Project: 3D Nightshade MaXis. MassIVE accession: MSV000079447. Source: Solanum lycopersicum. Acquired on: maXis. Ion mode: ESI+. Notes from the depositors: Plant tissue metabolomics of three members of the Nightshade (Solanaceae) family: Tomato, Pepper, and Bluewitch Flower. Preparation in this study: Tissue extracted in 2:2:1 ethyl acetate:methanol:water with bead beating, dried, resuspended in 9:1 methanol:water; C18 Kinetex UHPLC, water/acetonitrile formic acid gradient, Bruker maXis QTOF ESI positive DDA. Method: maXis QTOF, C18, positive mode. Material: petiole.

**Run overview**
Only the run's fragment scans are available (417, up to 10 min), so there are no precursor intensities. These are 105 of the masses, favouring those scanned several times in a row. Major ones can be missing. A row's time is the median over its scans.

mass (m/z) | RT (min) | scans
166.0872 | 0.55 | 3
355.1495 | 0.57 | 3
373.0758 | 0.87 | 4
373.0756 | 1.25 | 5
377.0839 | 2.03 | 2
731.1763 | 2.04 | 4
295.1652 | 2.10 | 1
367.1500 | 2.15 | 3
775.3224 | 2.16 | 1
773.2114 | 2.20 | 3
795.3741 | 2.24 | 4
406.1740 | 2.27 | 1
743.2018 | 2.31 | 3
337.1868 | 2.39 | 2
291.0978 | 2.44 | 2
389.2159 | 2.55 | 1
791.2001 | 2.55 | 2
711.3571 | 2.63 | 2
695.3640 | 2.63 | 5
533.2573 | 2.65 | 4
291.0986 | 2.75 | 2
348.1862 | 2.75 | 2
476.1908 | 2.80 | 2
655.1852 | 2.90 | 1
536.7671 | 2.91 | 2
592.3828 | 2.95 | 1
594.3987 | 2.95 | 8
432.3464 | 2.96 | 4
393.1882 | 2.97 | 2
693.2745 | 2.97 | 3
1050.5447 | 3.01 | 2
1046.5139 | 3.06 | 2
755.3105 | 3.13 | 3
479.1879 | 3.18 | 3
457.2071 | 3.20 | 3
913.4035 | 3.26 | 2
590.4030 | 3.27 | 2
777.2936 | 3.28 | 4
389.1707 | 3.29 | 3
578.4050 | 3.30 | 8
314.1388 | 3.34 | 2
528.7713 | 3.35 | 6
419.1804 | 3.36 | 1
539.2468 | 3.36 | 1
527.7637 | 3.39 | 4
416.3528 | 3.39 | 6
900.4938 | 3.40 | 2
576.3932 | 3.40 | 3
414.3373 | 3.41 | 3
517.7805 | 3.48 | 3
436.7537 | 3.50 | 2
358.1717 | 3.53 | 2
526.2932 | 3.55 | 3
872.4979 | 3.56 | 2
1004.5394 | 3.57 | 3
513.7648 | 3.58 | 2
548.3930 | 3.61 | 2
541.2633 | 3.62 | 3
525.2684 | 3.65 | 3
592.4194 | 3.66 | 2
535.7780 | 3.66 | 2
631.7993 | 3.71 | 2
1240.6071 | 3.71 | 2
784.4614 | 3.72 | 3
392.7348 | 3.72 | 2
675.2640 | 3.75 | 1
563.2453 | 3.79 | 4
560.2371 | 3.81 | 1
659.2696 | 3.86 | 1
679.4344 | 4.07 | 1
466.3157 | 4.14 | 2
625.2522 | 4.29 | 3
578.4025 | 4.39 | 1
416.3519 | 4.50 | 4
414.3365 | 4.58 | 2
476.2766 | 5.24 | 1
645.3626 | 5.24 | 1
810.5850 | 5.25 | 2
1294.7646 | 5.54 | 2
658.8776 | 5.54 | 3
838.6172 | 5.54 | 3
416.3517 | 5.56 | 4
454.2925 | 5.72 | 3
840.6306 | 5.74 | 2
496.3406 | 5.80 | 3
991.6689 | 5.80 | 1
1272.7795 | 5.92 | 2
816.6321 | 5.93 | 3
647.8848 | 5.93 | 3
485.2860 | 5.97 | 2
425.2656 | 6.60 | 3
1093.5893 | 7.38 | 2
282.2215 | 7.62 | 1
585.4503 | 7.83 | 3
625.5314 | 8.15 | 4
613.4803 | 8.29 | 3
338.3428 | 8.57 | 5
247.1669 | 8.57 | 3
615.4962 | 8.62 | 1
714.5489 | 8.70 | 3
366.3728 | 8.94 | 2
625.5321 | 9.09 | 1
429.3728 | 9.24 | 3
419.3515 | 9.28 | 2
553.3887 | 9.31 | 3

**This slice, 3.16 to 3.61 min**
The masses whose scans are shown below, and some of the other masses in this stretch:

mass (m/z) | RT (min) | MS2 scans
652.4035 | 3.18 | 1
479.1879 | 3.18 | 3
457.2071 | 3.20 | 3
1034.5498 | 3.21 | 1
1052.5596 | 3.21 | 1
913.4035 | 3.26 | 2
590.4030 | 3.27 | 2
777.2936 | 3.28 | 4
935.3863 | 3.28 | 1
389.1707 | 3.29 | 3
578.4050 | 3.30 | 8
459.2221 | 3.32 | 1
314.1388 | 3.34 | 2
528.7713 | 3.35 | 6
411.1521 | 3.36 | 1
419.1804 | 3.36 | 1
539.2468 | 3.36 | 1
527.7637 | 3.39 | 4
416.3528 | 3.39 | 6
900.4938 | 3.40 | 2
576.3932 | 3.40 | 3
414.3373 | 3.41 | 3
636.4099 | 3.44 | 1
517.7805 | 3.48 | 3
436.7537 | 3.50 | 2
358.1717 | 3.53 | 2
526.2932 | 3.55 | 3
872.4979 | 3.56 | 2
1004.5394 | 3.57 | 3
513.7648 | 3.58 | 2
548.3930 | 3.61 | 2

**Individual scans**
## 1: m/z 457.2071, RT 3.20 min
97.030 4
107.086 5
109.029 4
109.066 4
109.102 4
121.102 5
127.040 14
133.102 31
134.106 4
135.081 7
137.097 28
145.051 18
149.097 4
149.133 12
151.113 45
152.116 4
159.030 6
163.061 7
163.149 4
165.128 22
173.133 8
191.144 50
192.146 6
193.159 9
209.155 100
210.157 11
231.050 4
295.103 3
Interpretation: Ion C22H33O10+, likely [M+H]+ of C22H32O10; structure open.
Peak assignments: 231.050 C9H11O7+; 209.155 C13H21O2+; 193.159 C13H21O+; 191.144 C13H19O+; 173.133 C13H17+; 165.128 C11H17O+; 163.149 C12H19+; 163.061 C6H11O5+; 159.030 C6H7O5+; 151.113 C10H15O+; 149.133 C11H17+; 149.097 C10H13O+; 145.051 C6H9O4+; 137.097 C9H13O+; 135.081 C9H11O+; 133.102 C10H13+; 127.040 C6H7O3+; 121.102 C9H13+; 107.086 C8H11+
Ranked candidates for C22H32O10 [M+H]+: 0.19 CC1=CC(=O)CC(C)(C)C1C=CC(C)OC1OC(COC(=O)CC(=O)O)C(O)C(O)C1O (in silico); 0.81 none of these

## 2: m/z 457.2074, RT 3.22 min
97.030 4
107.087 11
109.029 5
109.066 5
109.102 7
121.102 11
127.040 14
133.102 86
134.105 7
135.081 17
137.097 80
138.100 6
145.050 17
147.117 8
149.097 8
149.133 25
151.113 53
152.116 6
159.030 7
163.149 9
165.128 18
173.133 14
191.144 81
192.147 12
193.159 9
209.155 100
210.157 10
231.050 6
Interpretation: Ion formula C22H33O10+; adduct and structure open.
Peak assignments: 231.050 C9H11O7+; 209.155 C13H21O2+; 193.159 C13H21O+; 191.144 C13H19O+; 173.133 C13H17+; 165.128 C11H17O+; 163.149 C12H19+; 159.030 C6H7O5+; 151.113 C10H15O+; 149.133 C11H17+; 149.097 C10H13O+; 147.117 C11H15+; 145.050 C6H9O4+; 137.097 C9H13O+; 135.081 C9H11O+; 133.102 C10H13+; 127.040 C6H7O3+; 121.102 C9H13+; 109.102 C8H13+; 109.066 C7H9O+; 109.029 C6H5O2+; 107.087 C8H11+

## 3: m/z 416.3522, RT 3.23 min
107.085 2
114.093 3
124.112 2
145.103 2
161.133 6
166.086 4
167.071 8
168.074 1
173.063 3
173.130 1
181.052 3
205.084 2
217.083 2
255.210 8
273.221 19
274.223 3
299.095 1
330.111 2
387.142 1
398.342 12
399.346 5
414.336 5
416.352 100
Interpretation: Ion formula C27H46NO2+; adduct and structure open. May be an in-source fragment.
Peak assignments: 416.352 C27H46NO2+ precursor; 398.342 C27H44NO+ loss of H2O; 273.221 C19H29O+; 255.210 C19H27+; 166.086 C9H12NO2+; 161.133 C12H17+; 124.112 C8H14N+; 114.093 C6H12NO+; 107.085 C8H11+

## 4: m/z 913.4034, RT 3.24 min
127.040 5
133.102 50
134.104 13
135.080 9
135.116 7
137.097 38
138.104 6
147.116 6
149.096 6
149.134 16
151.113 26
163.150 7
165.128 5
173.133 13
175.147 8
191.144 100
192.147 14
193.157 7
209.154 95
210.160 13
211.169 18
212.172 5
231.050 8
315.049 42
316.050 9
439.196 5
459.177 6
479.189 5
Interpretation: Comes out with scan 1, and together they fit one molecule, C22H32O10, as [M+H]+ there and [2M+H]+ here. That would make the ion C44H65O20+.
Peak assignments: 479.189 C31H27O5+; 459.177 C35H23O+; 439.196 C22H31O9+; 231.050 C9H11O7+; 209.154 C13H21O2+; 191.144 C13H19O+; 173.133 C13H17+; 165.128 C11H17O+; 151.113 C10H15O+; 149.134 C11H17+; 149.096 C10H13O+; 137.097 C9H13O+; 135.116 C10H15+; 135.080 C9H11O+; 133.102 C10H13+; 127.040 C6H7O3+
Ranked candidates for C22H32O10 [2M+H]+: 0.19 CC1=CC(=O)CC(C)(C)C1C=CC(C)OC1OC(COC(=O)CC(=O)O)C(O)C(O)C1O (in silico); 0.81 none of these

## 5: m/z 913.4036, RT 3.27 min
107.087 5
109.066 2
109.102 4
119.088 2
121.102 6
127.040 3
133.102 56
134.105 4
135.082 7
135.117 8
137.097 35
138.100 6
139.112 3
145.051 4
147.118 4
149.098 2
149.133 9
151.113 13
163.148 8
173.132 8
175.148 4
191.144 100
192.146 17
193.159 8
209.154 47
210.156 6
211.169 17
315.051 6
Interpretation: Appears at about the same time as scan 1, and the two masses fit one molecule, C22H32O10, as [M+H]+ there and [2M+H]+ here. That would make the ion C44H65O20+.
Peak assignments: 315.051 C16H11O7+; 211.169 C13H23O2+; 209.154 C13H21O2+; 193.159 C13H21O+; 191.144 C13H19O+; 175.148 C13H19+; 173.132 C13H17+; 163.148 C12H19+; 151.113 C10H15O+; 149.133 C11H17+; 137.097 C9H13O+; 135.117 C10H15+; 135.082 C9H11O+; 133.102 C10H13+; 121.102 C9H13+; 109.102 C8H13+; 107.087 C8H11+
Ranked candidates for C22H32O10 [2M+H]+: 0.19 CC1=CC(=O)CC(C)(C)C1C=CC(C)OC1OC(COC(=O)CC(=O)O)C(O)C(O)C1O (in silico); 0.81 none of these

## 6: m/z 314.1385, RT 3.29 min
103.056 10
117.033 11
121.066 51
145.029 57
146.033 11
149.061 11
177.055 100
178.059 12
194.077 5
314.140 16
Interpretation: Putatively feruloyltyramine (C18H19NO4, [M+H]+): COc1cc(C=CC(O)=NCCc2ccc(O)cc2)ccc1O.
Peak assignments: 314.140 C18H20NO4+ precursor; 177.055 C10H9O3+; 149.061 C9H9O2+; 145.029 C9H5O2+; 121.066 C8H9O+; 117.033 C8H5O+

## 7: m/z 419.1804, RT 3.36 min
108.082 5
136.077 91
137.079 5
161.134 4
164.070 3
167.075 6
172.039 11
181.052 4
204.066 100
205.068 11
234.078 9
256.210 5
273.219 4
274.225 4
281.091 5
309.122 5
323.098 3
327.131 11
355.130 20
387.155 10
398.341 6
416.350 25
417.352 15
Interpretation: Small ions: 136.077 C8H10NO+, 108.082 C7H10N+. Possible markers: 136.077 (tyrosine immonium).

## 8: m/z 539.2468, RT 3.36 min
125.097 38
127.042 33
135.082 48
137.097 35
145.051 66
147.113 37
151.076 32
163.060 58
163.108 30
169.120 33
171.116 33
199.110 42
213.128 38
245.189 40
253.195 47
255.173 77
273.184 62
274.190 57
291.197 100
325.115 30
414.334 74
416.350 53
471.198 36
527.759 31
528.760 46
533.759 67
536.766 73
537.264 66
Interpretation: Small ions: 147.113 C6H15N2O2+, 135.082 C9H11O+, 125.097 C8H13O+.

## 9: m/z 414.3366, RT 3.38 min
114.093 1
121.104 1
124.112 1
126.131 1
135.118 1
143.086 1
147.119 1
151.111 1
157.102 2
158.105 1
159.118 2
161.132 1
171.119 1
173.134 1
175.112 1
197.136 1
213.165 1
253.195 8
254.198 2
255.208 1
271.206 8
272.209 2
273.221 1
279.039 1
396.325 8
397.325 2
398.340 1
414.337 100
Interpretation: Neutral formula C27H43NO2 ([M+H]+); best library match Solasodine, SMILES CC1CCC2(NC1)OC1CC3C4CC=C5CC(O)CCC5(C)C4CCC3(C)C1C2C.
Peak assignments: 414.337 C27H44NO2+ precursor; 396.325 C27H42NO+ loss of H2O; 271.206 C19H27O+; 253.195 C19H25+; 175.112 C12H15O+; 173.134 C13H17+; 159.118 C12H15+; 157.102 C12H13+

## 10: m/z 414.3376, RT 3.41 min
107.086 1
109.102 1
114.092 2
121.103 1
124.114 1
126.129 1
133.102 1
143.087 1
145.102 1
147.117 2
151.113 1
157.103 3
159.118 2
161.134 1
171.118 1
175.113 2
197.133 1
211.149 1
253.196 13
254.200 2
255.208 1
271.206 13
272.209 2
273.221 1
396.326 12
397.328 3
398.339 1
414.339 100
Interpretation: Putatively Solasodine (C27H43NO2, [M+H]+): CC1CCC2(NC1)OC1CC3C4CC=C5CC(O)CCC5(C)C4CCC3(C)C1C2C.
Peak assignments: 414.339 C27H44NO2+ precursor; 396.326 C27H42NO+ loss of H2O; 271.206 C19H27O+; 253.196 C19H25+; 211.149 C16H19+; 197.133 C15H17+; 175.113 C12H15O+; 171.118 C13H15+; 159.118 C12H15+; 157.103 C12H13+; 147.117 C11H15+; 126.129 C8H16N+

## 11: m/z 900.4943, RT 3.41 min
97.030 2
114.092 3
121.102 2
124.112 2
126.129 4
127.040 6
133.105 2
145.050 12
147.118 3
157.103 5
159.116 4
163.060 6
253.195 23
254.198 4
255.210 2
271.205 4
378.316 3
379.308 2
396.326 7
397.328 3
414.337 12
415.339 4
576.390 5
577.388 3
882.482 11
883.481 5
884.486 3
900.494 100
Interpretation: Ion C45H74NO17+, likely [M+H]+ of C45H73NO17; structure open.
Peak assignments: 900.494 C45H74NO17+ precursor; 576.390 C33H54NO7+; 414.337 C27H44NO2+; 396.326 C27H42NO+; 379.308 C20H43O6+; 378.316 C27H40N+; 253.195 C19H25+; 163.060 C6H11O5+; 159.116 C12H15+; 157.103 C12H13+; 147.118 C11H15+; 145.050 C6H9O4+; 127.040 C6H7O3+; 126.129 C8H16N+; 124.112 C8H14N+; 121.102 C9H13+; 114.092 C6H12NO+; 97.030 C5H5O2+
Ranked candidates for C45H73NO17 [M+H]+: 0.08 CC1CCC2(NC1)OC1CC3C4CC=C5CC(OC6OC(CO)C(OC7OC(CO)C(O)C(O)C7OC7OC(CO)C(O)C(O)C7O)C(O)C6O)CCC5(C)C4CCC3(C)C1C2C (in silico); 0.06 CC1CCC2(NC1)OC1CC3C4CC=C5CC(OC6OC(CO)C(O)C(OC7OC(CO)C(O)C(O)C7O)C6OC6OC(CO)C(O)C(O)C6O)CCC5(C)C4CCC3(C)C1C2C (in silico); 0.03 CC1CCC2(NC1)OC1CC3C4CC=C5CC(OC6OC(CO)C(O)C(OC7OC(CO)C(O)C(O)C7O)C6OC6OC(C)C(O)C(O)C6(O)O)CCC5(C)C4CCC3(C)C1C2C; 0.83 none of these

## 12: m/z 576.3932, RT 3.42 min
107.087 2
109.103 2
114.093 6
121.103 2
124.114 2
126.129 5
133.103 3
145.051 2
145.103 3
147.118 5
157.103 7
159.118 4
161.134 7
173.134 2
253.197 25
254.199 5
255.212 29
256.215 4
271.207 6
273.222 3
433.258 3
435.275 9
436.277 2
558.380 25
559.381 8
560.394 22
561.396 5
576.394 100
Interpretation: [M+H]+ of C33H53NO7; a weak lead is 3beta-{O-glucopyranosyloxy}-22alphaN-spirosol-5-ene, CC1CCC2(NC1)OC1CC3C4CC=C5CC(OC6OC(CO)C(O)C(O)C6O)CCC5(C)C4CCC3(C)C1C2C or something close to it.
Peak assignments: 576.394 C33H54NO7+ precursor; 558.380 C33H52NO6+ loss of H2O; 435.275 C25H39O6+; 433.258 C25H37O6+; 273.222 C19H29O+; 271.207 C19H27O+; 255.212 C19H27+; 253.197 C19H25+; 173.134 C13H17+; 161.134 C12H17+; 159.118 C12H15+; 157.103 C12H13+; 147.118 C11H15+; 145.051 C6H9O4+; 133.103 C10H13+; 126.129 C8H16N+; 124.114 C8H14N+; 121.103 C9H13+; 109.103 C8H13+; 107.087 C8H11+

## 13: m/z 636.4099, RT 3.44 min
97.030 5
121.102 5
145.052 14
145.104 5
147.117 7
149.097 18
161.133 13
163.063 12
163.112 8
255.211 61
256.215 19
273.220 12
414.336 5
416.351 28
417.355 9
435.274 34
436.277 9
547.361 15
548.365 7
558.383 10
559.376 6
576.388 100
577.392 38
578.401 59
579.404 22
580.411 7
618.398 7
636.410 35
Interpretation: Small ions: 161.133 C12H17+, 149.097 C10H13O+, 147.117 C11H15+.

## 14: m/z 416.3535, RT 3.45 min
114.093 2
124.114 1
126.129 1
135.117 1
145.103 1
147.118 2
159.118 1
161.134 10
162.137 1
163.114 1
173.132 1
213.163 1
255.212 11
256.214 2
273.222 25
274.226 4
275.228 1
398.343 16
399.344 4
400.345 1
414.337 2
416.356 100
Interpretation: Neutral formula C27H45NO2 ([M+H]+); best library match Tomatidine, SMILES CC1CCC2(NC1)OC1CC3C4CCC5CC(O)CCC5(C)C4CCC3(C)C1C2C.
Peak assignments: 416.356 C27H46NO2+ precursor; 398.343 C27H44NO+ loss of H2O; 273.222 C19H29O+; 255.212 C19H27+; 161.134 C12H17+; 159.118 C12H15+; 147.118 C11H15+; 145.103 C11H13+; 135.117 C10H15+; 126.129 C8H16N+; 124.114 C8H14N+; 114.093 C6H12NO+

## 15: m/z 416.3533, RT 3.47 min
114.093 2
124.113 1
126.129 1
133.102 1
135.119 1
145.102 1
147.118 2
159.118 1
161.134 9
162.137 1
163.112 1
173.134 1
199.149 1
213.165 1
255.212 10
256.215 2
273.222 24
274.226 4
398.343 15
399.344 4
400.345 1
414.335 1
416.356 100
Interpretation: Level 3: C27H45NO2 | [M+H]+ | Tomatidine or isomer | CC1CCC2(NC1)OC1CC3C4CCC5CC(O)CCC5(C)C4CCC3(C)C1C2C.
Peak assignments: 416.356 C27H46NO2+ precursor; 398.343 C27H44NO+ loss of H2O; 273.222 C19H29O+; 255.212 C19H27+; 213.165 C16H21+; 199.149 C15H19+; 173.134 C13H17+; 163.112 C11H15O+; 161.134 C12H17+; 159.118 C12H15+; 147.118 C11H15+; 145.102 C11H13+; 133.102 C10H13+; 126.129 C8H16N+

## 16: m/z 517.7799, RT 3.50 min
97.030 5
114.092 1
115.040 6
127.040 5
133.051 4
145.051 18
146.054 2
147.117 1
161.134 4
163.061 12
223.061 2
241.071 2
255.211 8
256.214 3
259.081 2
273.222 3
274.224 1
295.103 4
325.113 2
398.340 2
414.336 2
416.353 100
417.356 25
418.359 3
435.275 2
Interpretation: Small ions: 127.040 C6H7O3+, 115.040 C5H7O3+.

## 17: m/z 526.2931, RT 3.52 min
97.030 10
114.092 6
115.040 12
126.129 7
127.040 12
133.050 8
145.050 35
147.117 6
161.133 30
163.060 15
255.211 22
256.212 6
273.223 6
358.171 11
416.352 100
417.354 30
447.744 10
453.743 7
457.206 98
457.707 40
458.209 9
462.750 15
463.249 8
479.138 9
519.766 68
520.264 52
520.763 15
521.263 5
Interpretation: Small ions: 161.133 C12H17+, 147.117 C11H15+, 127.040 C6H7O3+, 126.129 C8H16N+, 115.040 C5H7O3+, 114.092 C6H12NO+.

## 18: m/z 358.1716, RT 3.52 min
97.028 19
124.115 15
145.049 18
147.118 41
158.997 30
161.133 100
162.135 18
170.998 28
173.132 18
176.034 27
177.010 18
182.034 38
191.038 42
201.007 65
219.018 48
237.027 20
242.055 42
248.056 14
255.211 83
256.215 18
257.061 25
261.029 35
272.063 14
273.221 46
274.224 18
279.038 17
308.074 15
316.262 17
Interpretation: Small ions: 147.118 C11H15+.

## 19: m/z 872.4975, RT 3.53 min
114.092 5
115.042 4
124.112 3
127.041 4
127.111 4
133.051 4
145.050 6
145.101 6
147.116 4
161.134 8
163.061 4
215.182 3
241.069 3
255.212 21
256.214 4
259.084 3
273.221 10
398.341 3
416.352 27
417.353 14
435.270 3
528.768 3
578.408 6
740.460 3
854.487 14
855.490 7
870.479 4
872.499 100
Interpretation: Ion C44H74NO16+, likely [M+H]+ of C44H73NO16; structure open. Class: Steroids and steroid derivatives.
Peak assignments: 872.499 C44H74NO16+ precursor; 740.460 C39H66NO12+; 578.408 C33H56NO7+; 435.270 C32H35O+; 417.353 C31H45+; 273.221 C19H29O+; 259.084 C14H13NO4+•; 255.212 C19H27+; 163.061 C6H11O5+; 161.134 C12H17+; 145.101 C11H13+; 145.050 C6H9O4+; 124.112 C8H14N+; 115.042 C8H5N+•; 114.092 C6H12NO+
Ranked candidates for C44H73NO16 [M+H]+: 0.07 CC1CCC2(NC1)OC1CC3C4CCC5CC(OC6OC(CO)C(OC7OC(CO)C(O)C(O)C7OC7OCC(O)C(O)C7O)C(O)C6O)CCC5(C)C4CCC3(C)C1C2C; 0.03 CC1CCC2(NC1)OC1CC3C4CCC5CC(OC6OC(CO)C(O)C(OC7OCC(O)C(O)C7O)C6OC6OC(CO)C(O)C(O)C6O)CCC5(C)C4CCC3(C)C1C2C (in silico); 0.90 none of these

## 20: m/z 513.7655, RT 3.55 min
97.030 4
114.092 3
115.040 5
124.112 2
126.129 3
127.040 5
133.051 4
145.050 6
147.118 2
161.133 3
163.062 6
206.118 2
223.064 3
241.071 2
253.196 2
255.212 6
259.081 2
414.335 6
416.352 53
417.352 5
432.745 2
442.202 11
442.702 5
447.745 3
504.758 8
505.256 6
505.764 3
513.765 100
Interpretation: Small ions: 161.133 C12H17+, 126.129 C8H16N+, 115.040 C5H7O3+.

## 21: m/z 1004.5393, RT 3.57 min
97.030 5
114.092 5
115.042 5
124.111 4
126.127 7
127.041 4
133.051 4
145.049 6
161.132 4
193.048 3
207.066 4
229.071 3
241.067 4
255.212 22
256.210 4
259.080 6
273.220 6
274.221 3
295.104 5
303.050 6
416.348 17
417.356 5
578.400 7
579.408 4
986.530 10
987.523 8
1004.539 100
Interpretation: Ion C49H82NO20+, likely [M+H]+ of C49H81NO20; structure open. Class: Steroids and steroid derivatives.
Peak assignments: 1004.539 C49H82NO20+ precursor; 987.523 C49H79O20+ loss of NH3; 986.530 C49H80NO19+ loss of H2O; 579.408 C37H55O5+; 578.400 C37H54O5+•; 417.356 C24H49O5+; 416.348 C31H44+•; 303.050 C15H11O7+; 295.104 C11H19O9+; 255.212 C19H27+; 229.071 C10H13O6+; 207.066 C11H11O4+; 133.051 C5H9O4+; 115.042 C8H5N+•; 114.092 C6H12NO+; 97.030 C5H5O2+

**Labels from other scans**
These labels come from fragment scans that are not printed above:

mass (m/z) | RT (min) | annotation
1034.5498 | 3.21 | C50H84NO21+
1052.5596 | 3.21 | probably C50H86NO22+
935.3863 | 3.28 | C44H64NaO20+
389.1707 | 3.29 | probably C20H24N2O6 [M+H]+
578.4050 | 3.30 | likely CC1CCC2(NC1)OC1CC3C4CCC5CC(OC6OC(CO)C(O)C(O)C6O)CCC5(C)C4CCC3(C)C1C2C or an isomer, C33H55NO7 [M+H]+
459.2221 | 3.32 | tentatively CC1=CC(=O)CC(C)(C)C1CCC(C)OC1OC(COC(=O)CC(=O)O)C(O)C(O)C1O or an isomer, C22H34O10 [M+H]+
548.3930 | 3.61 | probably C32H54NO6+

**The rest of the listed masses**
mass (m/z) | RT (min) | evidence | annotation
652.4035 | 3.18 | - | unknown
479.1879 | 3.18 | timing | probably [M+Na]+ of the molecule that gives 457.2071 (C22H32O10)
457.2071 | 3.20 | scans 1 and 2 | probably C22H32O10 [M+H]+
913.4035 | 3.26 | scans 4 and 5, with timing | probably [2M+H]+ of the molecule that gives 457.2071 (C22H32O10)
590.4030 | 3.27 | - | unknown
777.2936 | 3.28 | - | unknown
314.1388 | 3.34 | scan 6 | putatively feruloyltyramine, C18H19NO4 [M+H]+
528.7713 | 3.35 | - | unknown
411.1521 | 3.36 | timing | probably [M+Na]+ of the molecule that gives 389.1707 (C20H24N2O6)
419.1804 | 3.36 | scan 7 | unknown
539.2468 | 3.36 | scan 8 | unknown
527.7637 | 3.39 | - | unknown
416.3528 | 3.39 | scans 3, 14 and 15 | putatively Tomatidine, C27H45NO2 [M+H]+
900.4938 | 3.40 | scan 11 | probably C45H73NO17 [M+H]+
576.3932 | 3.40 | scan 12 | tentatively 3beta-{O-glucopyranosyloxy}-22alphaN-spirosol-5-ene or an isomer, C33H53NO7 [M+H]+
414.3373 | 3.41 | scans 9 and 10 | putatively Solasodine, C27H43NO2 [M+H]+
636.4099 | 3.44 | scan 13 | unknown
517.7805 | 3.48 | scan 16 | unknown
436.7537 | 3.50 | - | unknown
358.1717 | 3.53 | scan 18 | unknown
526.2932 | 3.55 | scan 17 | unknown
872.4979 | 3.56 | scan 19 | probably C44H73NO16 [M+H]+
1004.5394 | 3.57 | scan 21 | probably C49H81NO20 [M+H]+
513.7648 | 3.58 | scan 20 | unknown

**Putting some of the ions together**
- At 3.20 min, 3 masses probably come from one molecule, C22H32O10: 457.2071 [M+H]+, 479.1879 [M+Na]+ and 913.4035 [2M+H]+.
- At 3.29 min, 2 masses probably come from one molecule, C20H24N2O6: 389.1707 [M+H]+ and 411.1521 [M+Na]+.